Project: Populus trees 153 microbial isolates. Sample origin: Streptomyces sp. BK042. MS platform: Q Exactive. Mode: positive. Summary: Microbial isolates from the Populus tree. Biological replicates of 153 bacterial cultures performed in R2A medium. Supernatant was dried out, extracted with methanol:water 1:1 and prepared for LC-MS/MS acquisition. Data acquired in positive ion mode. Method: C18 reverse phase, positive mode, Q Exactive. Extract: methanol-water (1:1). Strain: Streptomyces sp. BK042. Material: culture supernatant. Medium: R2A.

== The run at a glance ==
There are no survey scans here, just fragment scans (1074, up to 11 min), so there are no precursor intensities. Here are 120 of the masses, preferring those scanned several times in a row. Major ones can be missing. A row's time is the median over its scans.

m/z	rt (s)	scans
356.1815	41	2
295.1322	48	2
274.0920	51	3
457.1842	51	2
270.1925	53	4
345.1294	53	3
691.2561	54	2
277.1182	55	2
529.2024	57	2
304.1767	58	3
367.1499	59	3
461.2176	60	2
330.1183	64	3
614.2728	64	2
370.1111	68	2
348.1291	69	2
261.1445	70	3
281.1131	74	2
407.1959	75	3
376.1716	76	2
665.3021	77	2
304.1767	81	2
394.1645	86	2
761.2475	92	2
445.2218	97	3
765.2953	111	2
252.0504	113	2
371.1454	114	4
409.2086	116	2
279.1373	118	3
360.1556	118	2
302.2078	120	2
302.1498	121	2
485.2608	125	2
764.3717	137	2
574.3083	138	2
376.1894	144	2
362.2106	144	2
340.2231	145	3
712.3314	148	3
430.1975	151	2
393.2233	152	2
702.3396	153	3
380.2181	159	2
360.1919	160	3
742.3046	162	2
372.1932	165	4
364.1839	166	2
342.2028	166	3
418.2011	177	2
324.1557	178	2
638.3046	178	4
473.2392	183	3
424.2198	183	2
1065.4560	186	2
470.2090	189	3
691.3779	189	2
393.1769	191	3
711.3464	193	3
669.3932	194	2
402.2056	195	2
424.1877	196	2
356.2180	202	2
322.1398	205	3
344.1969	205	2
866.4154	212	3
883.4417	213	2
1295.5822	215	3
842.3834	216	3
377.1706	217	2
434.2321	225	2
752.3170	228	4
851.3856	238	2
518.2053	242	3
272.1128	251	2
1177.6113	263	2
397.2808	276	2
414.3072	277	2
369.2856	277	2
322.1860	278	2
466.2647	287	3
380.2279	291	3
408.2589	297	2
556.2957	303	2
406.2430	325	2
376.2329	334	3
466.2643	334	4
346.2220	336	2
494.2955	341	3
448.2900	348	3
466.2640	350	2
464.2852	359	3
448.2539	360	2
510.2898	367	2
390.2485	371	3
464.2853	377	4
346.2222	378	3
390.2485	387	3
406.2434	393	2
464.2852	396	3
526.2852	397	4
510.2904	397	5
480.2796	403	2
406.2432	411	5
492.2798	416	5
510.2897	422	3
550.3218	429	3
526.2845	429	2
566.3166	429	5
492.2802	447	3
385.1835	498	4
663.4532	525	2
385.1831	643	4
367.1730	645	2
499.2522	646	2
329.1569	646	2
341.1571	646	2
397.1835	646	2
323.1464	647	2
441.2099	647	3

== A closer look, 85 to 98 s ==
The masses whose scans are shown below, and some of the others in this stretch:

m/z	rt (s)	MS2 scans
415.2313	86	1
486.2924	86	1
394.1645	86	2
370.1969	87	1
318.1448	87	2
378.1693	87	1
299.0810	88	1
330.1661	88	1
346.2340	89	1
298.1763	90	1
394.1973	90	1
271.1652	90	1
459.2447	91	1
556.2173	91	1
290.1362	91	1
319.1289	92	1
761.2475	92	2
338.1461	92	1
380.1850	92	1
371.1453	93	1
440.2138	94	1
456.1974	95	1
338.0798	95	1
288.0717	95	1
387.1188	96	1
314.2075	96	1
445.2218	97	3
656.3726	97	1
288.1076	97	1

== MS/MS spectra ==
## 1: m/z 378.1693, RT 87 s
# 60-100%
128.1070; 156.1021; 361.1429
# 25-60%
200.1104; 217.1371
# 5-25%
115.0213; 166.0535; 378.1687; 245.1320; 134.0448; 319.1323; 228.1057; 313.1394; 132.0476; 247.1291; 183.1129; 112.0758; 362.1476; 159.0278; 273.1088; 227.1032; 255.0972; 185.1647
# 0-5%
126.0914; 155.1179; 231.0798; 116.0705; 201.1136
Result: Tentative composition C15H28N3O6S+.
Fragment ions:
  378.1687 = C15H28N3O6S+ (precursor)
  361.1429 = C15H25N2O6S+
  319.1323 = C13H23N2O5S+
  313.1394 = C14H21N2O6+
  273.1088 = C11H17N2O6+
  255.0972 = C11H15N2O5+
  247.1291 = C10H19N2O5+
  245.1320 = C11H21N2O2S+
  228.1057 = C11H18NO2S+
  227.1032 = C10H15N2O4+
  217.1371 = C10H21N2OS+
  200.1104 = C10H18NOS+
  185.1647 = C10H21N2O+
  183.1129 = C9H15N2O2+
  166.0535 = C5H12NO3S+
  156.1021 = C8H14NO2+
  155.1179 = C8H15N2O+
  134.0448 = C4H8NO4+
  132.0476 = C5H10NOS+
  128.1070 = C7H14NO+
  126.0914 = C7H12NO+
  115.0213 = C5H7OS+
  112.0758 = C6H10NO+
Ranked candidates for C15H24N2O6S [M+NH4]+:
  COC(=O)C1CSC(C(=O)OC)N1C(=O)CN1CC(C)OC(C)C1: 0.29
  other: 0.71

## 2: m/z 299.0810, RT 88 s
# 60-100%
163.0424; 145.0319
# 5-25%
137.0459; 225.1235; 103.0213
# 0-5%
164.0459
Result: [M+H]+ of C11H14N4O4S; a weak lead is 5'-Methylthioinosine, CSCC1OC(n2cnc3c(=O)[nH]cnc32)C(O)C1O or something close to it.
Fragment ions:
  163.0424 = C6H11O3S+
  145.0319 = C6H9O2S+
  137.0459 = C5H5N4O+
  103.0213 = C4H7OS+
Ranked candidates for C11H14N4O4S [M+H]+:
  5'-Methylthioinosine, CSCC1OC(n2cnc3c(=O)[nH]cnc32)C(O)C1O: 0.26
  CSC1OC(Cn2cnc3c(=O)[nH]cnc32)C(O)C1O: 0.04
  CSC1C(O)C(CO)OC1n1cnc2c(=O)[nH]cnc21: 0.03
  other: 0.67

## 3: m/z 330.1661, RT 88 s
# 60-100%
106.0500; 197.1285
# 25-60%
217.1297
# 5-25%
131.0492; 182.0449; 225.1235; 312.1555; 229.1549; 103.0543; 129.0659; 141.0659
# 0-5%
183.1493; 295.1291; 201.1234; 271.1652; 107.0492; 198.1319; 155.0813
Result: C14H24N3O6+; most likely C14H23N3O6 as [M+H]+. No structure assigned.
Fragment ions:
  312.1555 = C14H22N3O5+
  295.1291 = C14H19N2O5+
  271.1652 = C13H23N2O4+
  229.1549 = C11H21N2O3+
  225.1235 = C11H17N2O3+
  201.1234 = C9H17N2O3+
  197.1285 = C10H17N2O2+
  183.1493 = C10H19N2O+
  182.0449 = C8H8NO4+
  141.0659 = C6H9N2O2+
  131.0492 = C9H7O+
  129.0659 = C5H9N2O2+
  106.0500 = C3H8NO3+
  103.0543 = C8H7+

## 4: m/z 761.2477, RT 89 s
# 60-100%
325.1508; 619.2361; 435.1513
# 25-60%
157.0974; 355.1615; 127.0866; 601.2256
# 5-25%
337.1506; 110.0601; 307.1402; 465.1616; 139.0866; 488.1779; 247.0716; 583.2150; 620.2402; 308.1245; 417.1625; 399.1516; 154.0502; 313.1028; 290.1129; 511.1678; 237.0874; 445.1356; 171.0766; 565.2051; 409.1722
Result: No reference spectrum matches. No confident formula. Fragments with one fitting formula: 171.0766 C7H11N2O3+, 157.0974 C7H13N2O2+, 154.0502 C7H8NO3+, 139.0866 C7H11N2O+, 127.0866 C6H11N2O+, 110.0601 C6H8NO+.

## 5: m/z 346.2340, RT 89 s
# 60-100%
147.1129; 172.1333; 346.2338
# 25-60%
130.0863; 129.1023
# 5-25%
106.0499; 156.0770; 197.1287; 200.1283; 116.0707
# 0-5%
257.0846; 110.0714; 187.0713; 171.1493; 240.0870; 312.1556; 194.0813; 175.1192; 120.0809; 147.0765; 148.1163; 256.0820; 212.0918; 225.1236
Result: C16H32N3O5+; most likely C16H31N3O5 as [M+H]+. No structure assigned.
Fragment ions:
  346.2338 = C16H32N3O5+ (precursor)
  200.1283 = C10H18NO3+
  197.1287 = C10H17N2O2+
  187.0713 = C7H11N2O4+
  172.1333 = C9H18NO2+
  171.1493 = C9H19N2O+
  156.0770 = C6H10N3O2+
  147.1129 = C6H15N2O2+
  130.0863 = C6H12NO2+
  129.1023 = C6H13N2O+
  116.0707 = C5H10NO2+
  110.0714 = C5H8N3+
  106.0499 = C3H8NO3+

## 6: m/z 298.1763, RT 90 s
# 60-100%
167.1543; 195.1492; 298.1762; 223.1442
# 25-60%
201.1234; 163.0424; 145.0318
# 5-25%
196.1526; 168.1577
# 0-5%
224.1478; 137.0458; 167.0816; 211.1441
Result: Tentative composition C14H24N3O4+.
Fragment ions:
  298.1762 = C14H24N3O4+ (precursor)
  223.1442 = C12H19N2O2+
  201.1234 = C9H17N2O3+
  195.1492 = C11H19N2O+
  167.1543 = C10H19N2+
  167.0816 = C8H11N2O2+

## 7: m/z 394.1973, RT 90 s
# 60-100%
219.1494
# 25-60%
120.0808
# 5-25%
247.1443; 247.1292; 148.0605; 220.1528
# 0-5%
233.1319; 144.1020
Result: [M+H]+ of C19H27N3O6; a weak lead is Val-Phe-Glu, CC(C)C(N)C(=O)NC(Cc1ccccc1)C(=O)NC(CCC(=O)O)C(=O)O or something close to it.
Fragment ions:
  247.1443 = C14H19N2O2+
  247.1292 = C10H19N2O5+
  233.1319 = C18H17+
  219.1494 = C13H19N2O+
  148.0605 = C5H10NO4+
  144.1020 = C7H14NO2+
  120.0808 = C8H10N+

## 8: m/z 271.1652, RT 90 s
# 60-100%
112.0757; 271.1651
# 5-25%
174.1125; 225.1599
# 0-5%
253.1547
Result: C13H23N2O4+; most likely C13H22N2O4 as [M+H]+. No structure assigned.
Fragment ions:
  271.1651 = C13H23N2O4+ (precursor)
  253.1547 = C13H21N2O3+
  225.1599 = C12H21N2O2+
  174.1125 = C8H16NO3+
  112.0757 = C6H10NO+

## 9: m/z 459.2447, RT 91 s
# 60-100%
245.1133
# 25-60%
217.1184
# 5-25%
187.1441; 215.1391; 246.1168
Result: The ion is C20H35N4O8+. Likely class: Polypeptides.
Fragment ions:
  245.1133 = C10H17N2O5+
  217.1184 = C9H17N2O4+
  215.1391 = C10H19N2O3+
  187.1441 = C9H19N2O2+

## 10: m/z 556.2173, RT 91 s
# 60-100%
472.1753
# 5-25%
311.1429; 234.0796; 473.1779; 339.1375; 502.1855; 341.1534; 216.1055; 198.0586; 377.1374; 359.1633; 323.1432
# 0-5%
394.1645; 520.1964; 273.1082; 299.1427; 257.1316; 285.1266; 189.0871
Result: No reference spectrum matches. No confident formula. Neutral losses: 3 H2O to 502.1855.

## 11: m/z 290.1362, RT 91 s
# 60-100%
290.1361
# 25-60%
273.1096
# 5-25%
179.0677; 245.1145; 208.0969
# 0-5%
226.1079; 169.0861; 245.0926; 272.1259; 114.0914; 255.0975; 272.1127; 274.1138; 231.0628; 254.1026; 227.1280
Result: Tentative composition C14H21NNaO4+.
Fragment ions:
  290.1361 = C14H21NNaO4+ (precursor)
  273.1096 = C14H18NaO4+
  272.1259 = C14H19NNaO3+
  245.1145 = C13H18NaO3+
  226.1079 = C11H16NO4+
  208.0969 = C11H14NO3+
  179.0677 = C8H12NaO3+
  169.0861 = C9H13O3+
  114.0914 = C6H12NO+

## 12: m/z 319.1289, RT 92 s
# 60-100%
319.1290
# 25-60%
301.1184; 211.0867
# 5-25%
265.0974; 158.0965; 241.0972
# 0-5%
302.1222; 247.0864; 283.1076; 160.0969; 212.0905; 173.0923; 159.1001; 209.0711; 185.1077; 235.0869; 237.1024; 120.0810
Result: Tentative composition C16H19N2O5+.
Fragment ions:
  319.1290 = C16H19N2O5+ (precursor)
  301.1184 = C16H17N2O4+
  283.1076 = C16H15N2O3+
  265.0974 = C16H13N2O2+
  247.0864 = C16H11N2O+
  241.0972 = C14H13N2O2+
  211.0867 = C13H11N2O+
  209.0711 = C13H9N2O+
  185.1077 = C12H13N2+
  173.0923 = C7H13N2O3+
  160.0969 = C7H14NO3+
  158.0965 = C11H12N+

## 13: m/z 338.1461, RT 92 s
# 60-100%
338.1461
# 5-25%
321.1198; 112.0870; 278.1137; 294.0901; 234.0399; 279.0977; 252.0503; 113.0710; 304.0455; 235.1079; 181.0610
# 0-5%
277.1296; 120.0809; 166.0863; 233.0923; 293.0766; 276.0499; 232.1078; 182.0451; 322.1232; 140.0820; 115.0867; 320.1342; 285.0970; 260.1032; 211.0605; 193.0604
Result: C14H20N5O5+; most likely C14H19N5O5 as [M+H]+. No structure assigned. Likely class: Carboxylic acids and derivatives.
Fragment ions:
  338.1461 = C14H20N5O5+ (precursor)
  321.1198 = C14H17N4O5+
  279.0977 = C13H15N2O5+
  278.1137 = C13H16N3O4+
  277.1296 = C13H17N4O3+
  260.1032 = C13H14N3O3+
  235.1079 = C12H15N2O3+
  234.0399 = C11H8NO5+
  233.0923 = C12H13N2O3+
  232.1078 = C12H14N3O2+
  211.0605 = C10H11O5+
  193.0604 = C9H9N2O3+
  182.0451 = C8H8NO4+
  181.0610 = C8H9N2O3+
  166.0863 = C9H12NO2+
  140.0820 = C6H10N3O+
  120.0809 = C8H10N+
  115.0867 = C5H11N2O+
  113.0710 = C5H9N2O+
  112.0870 = C5H10N3+

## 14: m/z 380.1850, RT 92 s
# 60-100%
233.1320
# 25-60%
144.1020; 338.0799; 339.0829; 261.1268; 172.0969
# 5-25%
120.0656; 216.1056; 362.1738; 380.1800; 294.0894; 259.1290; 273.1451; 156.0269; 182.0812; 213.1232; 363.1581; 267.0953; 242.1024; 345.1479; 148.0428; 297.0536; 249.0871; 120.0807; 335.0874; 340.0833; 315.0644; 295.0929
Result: C15H30N3O6S+; most likely C15H29N3O6S as [M+H]+. No structure assigned.
Fragment ions:
  363.1581 = C15H27N2O6S+
  362.1738 = C15H28N3O5S+
  345.1479 = C15H25N2O5S+
  273.1451 = C12H21N2O5+
  261.1268 = C11H21N2O3S+
  259.1290 = C11H19N2O5+
  242.1024 = C11H16NO5+
  233.1320 = C10H21N2O2S+
  216.1056 = C10H18NO2S+
  213.1232 = C10H17N2O3+
  182.0812 = C9H12NO3+
  172.0969 = C8H14NO3+
  148.0428 = C5H10NO2S+
  144.1020 = C7H14NO2+
  120.0807 = C8H10N+
  120.0656 = C4H10NO3+
Ranked candidates for C15H29N3O6S [M+H]+:
  CCC(C)C(NC(=O)C(N)CCS(C)=O)C(=O)NC(C(=O)O)C(C)O (in silico): 0.08
  CC(C)CC(NC(=O)C(N)CCS(C)=O)C(=O)NC(C(=O)O)C(C)O (in silico): 0.04
  other: 0.88

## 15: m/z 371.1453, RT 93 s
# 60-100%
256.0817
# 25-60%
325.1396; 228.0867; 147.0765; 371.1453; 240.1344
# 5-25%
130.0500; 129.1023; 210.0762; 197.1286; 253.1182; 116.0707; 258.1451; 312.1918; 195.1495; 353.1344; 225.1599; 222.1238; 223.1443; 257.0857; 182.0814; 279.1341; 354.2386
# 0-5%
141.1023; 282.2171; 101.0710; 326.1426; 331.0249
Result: C16H23N2O8+; most likely C16H22N2O8 as [M+H]+. No structure assigned. Likely class: Carboxylic acids and derivatives.
Fragment ions:
  371.1453 = C16H23N2O8+ (precursor)
  353.1344 = C16H21N2O7+
  325.1396 = C15H21N2O6+
  279.1341 = C14H19N2O4+
  256.0817 = C11H14NO6+
  253.1182 = C12H17N2O4+
  228.0867 = C10H14NO5+
  225.1599 = C12H21N2O2+
  223.1443 = C12H19N2O2+
  210.0762 = C10H12NO4+
  197.1286 = C10H17N2O2+
  195.1495 = C11H19N2O+
  182.0814 = C9H12NO3+
  147.0765 = C5H11N2O3+
  141.1023 = C7H13N2O+
  130.0500 = C5H8NO3+
  129.1023 = C6H13N2O+
  116.0707 = C5H10NO2+
  101.0710 = C4H9N2O+

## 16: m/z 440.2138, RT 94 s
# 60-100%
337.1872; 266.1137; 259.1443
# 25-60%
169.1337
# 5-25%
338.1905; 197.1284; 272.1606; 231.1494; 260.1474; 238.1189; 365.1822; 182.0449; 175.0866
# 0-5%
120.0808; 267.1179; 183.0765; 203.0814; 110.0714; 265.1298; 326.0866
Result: C19H30N5O7+; most likely C19H29N5O7 as [M+H]+. No structure assigned. Likely class: Polypeptides.
Fragment ions:
  365.1822 = C17H25N4O5+
  337.1872 = C16H25N4O4+
  272.1606 = C12H22N3O4+
  266.1137 = C12H16N3O4+
  259.1443 = C15H19N2O2+
  238.1189 = C11H16N3O3+
  231.1494 = C14H19N2O+
  197.1284 = C10H17N2O2+
  183.0765 = C8H11N2O3+
  182.0449 = C8H8NO4+
  175.0866 = C10H11N2O+
  169.1337 = C9H17N2O+
  120.0808 = C8H10N+
Ranked candidates for C19H29N5O7 [M+H]+:
  CC(C)C(NC(=O)C1CCCN1C(=O)CNC(=O)C1CCC(=O)N1)C(=O)NCC(=O)O (in silico): 0.22
  other: 0.78

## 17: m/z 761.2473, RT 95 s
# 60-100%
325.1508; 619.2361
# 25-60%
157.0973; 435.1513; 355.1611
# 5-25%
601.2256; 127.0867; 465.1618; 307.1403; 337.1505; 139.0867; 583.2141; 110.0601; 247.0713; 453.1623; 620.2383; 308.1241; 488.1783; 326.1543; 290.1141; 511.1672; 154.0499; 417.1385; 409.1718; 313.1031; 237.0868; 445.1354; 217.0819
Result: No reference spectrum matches. No confident formula. Fragments with one fitting formula: 157.0973 C7H13N2O2+, 154.0499 C7H8NO3+, 139.0867 C7H11N2O+, 127.0867 C6H11N2O+, 110.0601 C6H8NO+.

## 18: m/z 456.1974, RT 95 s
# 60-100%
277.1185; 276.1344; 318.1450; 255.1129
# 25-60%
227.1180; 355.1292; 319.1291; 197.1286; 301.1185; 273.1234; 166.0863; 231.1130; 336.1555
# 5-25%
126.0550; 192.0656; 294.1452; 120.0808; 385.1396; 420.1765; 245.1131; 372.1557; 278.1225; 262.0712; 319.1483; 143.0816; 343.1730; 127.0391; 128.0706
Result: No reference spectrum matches. No confident formula. Neutral losses: 2 H2O to 420.1765, C6H10O5 to 294.1452, C6H12O6 to 276.1344. Fragments with one fitting formula: 143.0816 C6H11N2O2+, 128.0706 C6H10NO2+, 127.0391 C6H7O3+, 126.0550 C6H8NO2+, 120.0808 C8H10N+.

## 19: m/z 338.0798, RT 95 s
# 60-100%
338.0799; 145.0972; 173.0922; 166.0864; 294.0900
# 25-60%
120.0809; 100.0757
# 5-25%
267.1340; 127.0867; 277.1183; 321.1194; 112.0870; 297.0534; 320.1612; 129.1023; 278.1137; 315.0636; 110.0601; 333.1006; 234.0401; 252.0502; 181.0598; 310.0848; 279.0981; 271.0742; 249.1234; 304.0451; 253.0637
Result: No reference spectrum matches. No confident formula. Neutral losses: CO2 to 294.0900. Fragments with one fitting formula: 173.0922 C7H13N2O3+, 129.1023 C6H13N2O+, 127.0867 C6H11N2O+, 120.0809 C8H10N+, 112.0870 C5H10N3+, 110.0601 C6H8NO+, 100.0757 C5H10NO+.

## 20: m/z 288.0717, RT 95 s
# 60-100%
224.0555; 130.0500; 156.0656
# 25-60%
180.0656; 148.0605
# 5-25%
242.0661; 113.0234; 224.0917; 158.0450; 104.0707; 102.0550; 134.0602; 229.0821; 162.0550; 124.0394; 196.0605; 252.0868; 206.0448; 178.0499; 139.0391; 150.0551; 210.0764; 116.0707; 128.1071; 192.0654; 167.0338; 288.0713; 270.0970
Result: The ion is C11H14NO8+. Likely class: Carboxylic acids and derivatives.
Fragment ions:
  288.0713 = C11H14NO8+ (precursor)
  242.0661 = C10H12NO6+
  224.0555 = C10H10NO5+
  210.0764 = C10H12NO4+
  206.0448 = C10H8NO4+
  196.0605 = C9H10NO4+
  192.0654 = C10H10NO3+
  180.0656 = C9H10NO3+
  178.0499 = C9H8NO3+
  167.0338 = C8H7O4+
  162.0550 = C9H8NO2+
  158.0450 = C6H8NO4+
  156.0656 = C7H10NO3+
  150.0551 = C8H8NO2+
  148.0605 = C5H10NO4+
  139.0391 = C7H7O3+
  134.0602 = C8H8NO+
  130.0500 = C5H8NO3+
  124.0394 = C6H6NO2+
  116.0707 = C5H10NO2+
  113.0234 = C5H5O3+
  104.0707 = C4H10NO2+
  102.0550 = C4H8NO2+

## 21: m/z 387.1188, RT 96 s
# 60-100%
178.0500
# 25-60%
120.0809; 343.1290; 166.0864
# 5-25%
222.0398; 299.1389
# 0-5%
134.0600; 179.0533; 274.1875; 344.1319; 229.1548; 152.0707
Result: C19H19N2O7+; most likely C19H18N2O7 as [M+H]+. No structure assigned.
Fragment ions:
  343.1290 = C18H19N2O5+
  299.1389 = C17H19N2O3+
  222.0398 = C10H8NO5+
  178.0500 = C9H8NO3+
  166.0864 = C9H12NO2+
  134.0600 = C8H8NO+
  120.0809 = C8H10N+

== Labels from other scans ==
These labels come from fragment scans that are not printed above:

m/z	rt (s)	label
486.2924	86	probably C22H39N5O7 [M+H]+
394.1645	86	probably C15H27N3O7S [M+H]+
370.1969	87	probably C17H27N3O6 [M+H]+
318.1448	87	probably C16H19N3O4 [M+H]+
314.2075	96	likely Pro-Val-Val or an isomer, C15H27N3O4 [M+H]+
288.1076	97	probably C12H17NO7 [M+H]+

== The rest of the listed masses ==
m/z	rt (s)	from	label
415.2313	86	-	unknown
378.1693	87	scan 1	tentatively C15H28N3O6S+
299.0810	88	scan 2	tentatively 5'-Methylthioinosine or an isomer, C11H14N4O4S [M+H]+
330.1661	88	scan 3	probably C14H23N3O6 [M+H]+
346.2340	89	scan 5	probably C16H31N3O5 [M+H]+
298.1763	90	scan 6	tentatively C14H24N3O4+
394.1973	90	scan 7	tentatively Val-Phe-Glu or an isomer, C19H27N3O6 [M+H]+
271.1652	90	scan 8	probably C13H22N2O4 [M+H]+
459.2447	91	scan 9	C20H35N4O8+
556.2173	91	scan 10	unknown
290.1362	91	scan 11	tentatively C14H21NNaO4+
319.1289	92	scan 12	tentatively C16H19N2O5+
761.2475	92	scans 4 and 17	unknown
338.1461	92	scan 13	probably C14H19N5O5 [M+H]+
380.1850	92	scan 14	probably C15H29N3O6S [M+H]+
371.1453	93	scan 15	probably C16H22N2O8 [M+H]+
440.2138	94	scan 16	probably C19H29N5O7 [M+H]+
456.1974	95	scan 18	unknown
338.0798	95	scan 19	unknown
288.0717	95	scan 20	C11H14NO8+
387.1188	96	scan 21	probably C19H18N2O7 [M+H]+
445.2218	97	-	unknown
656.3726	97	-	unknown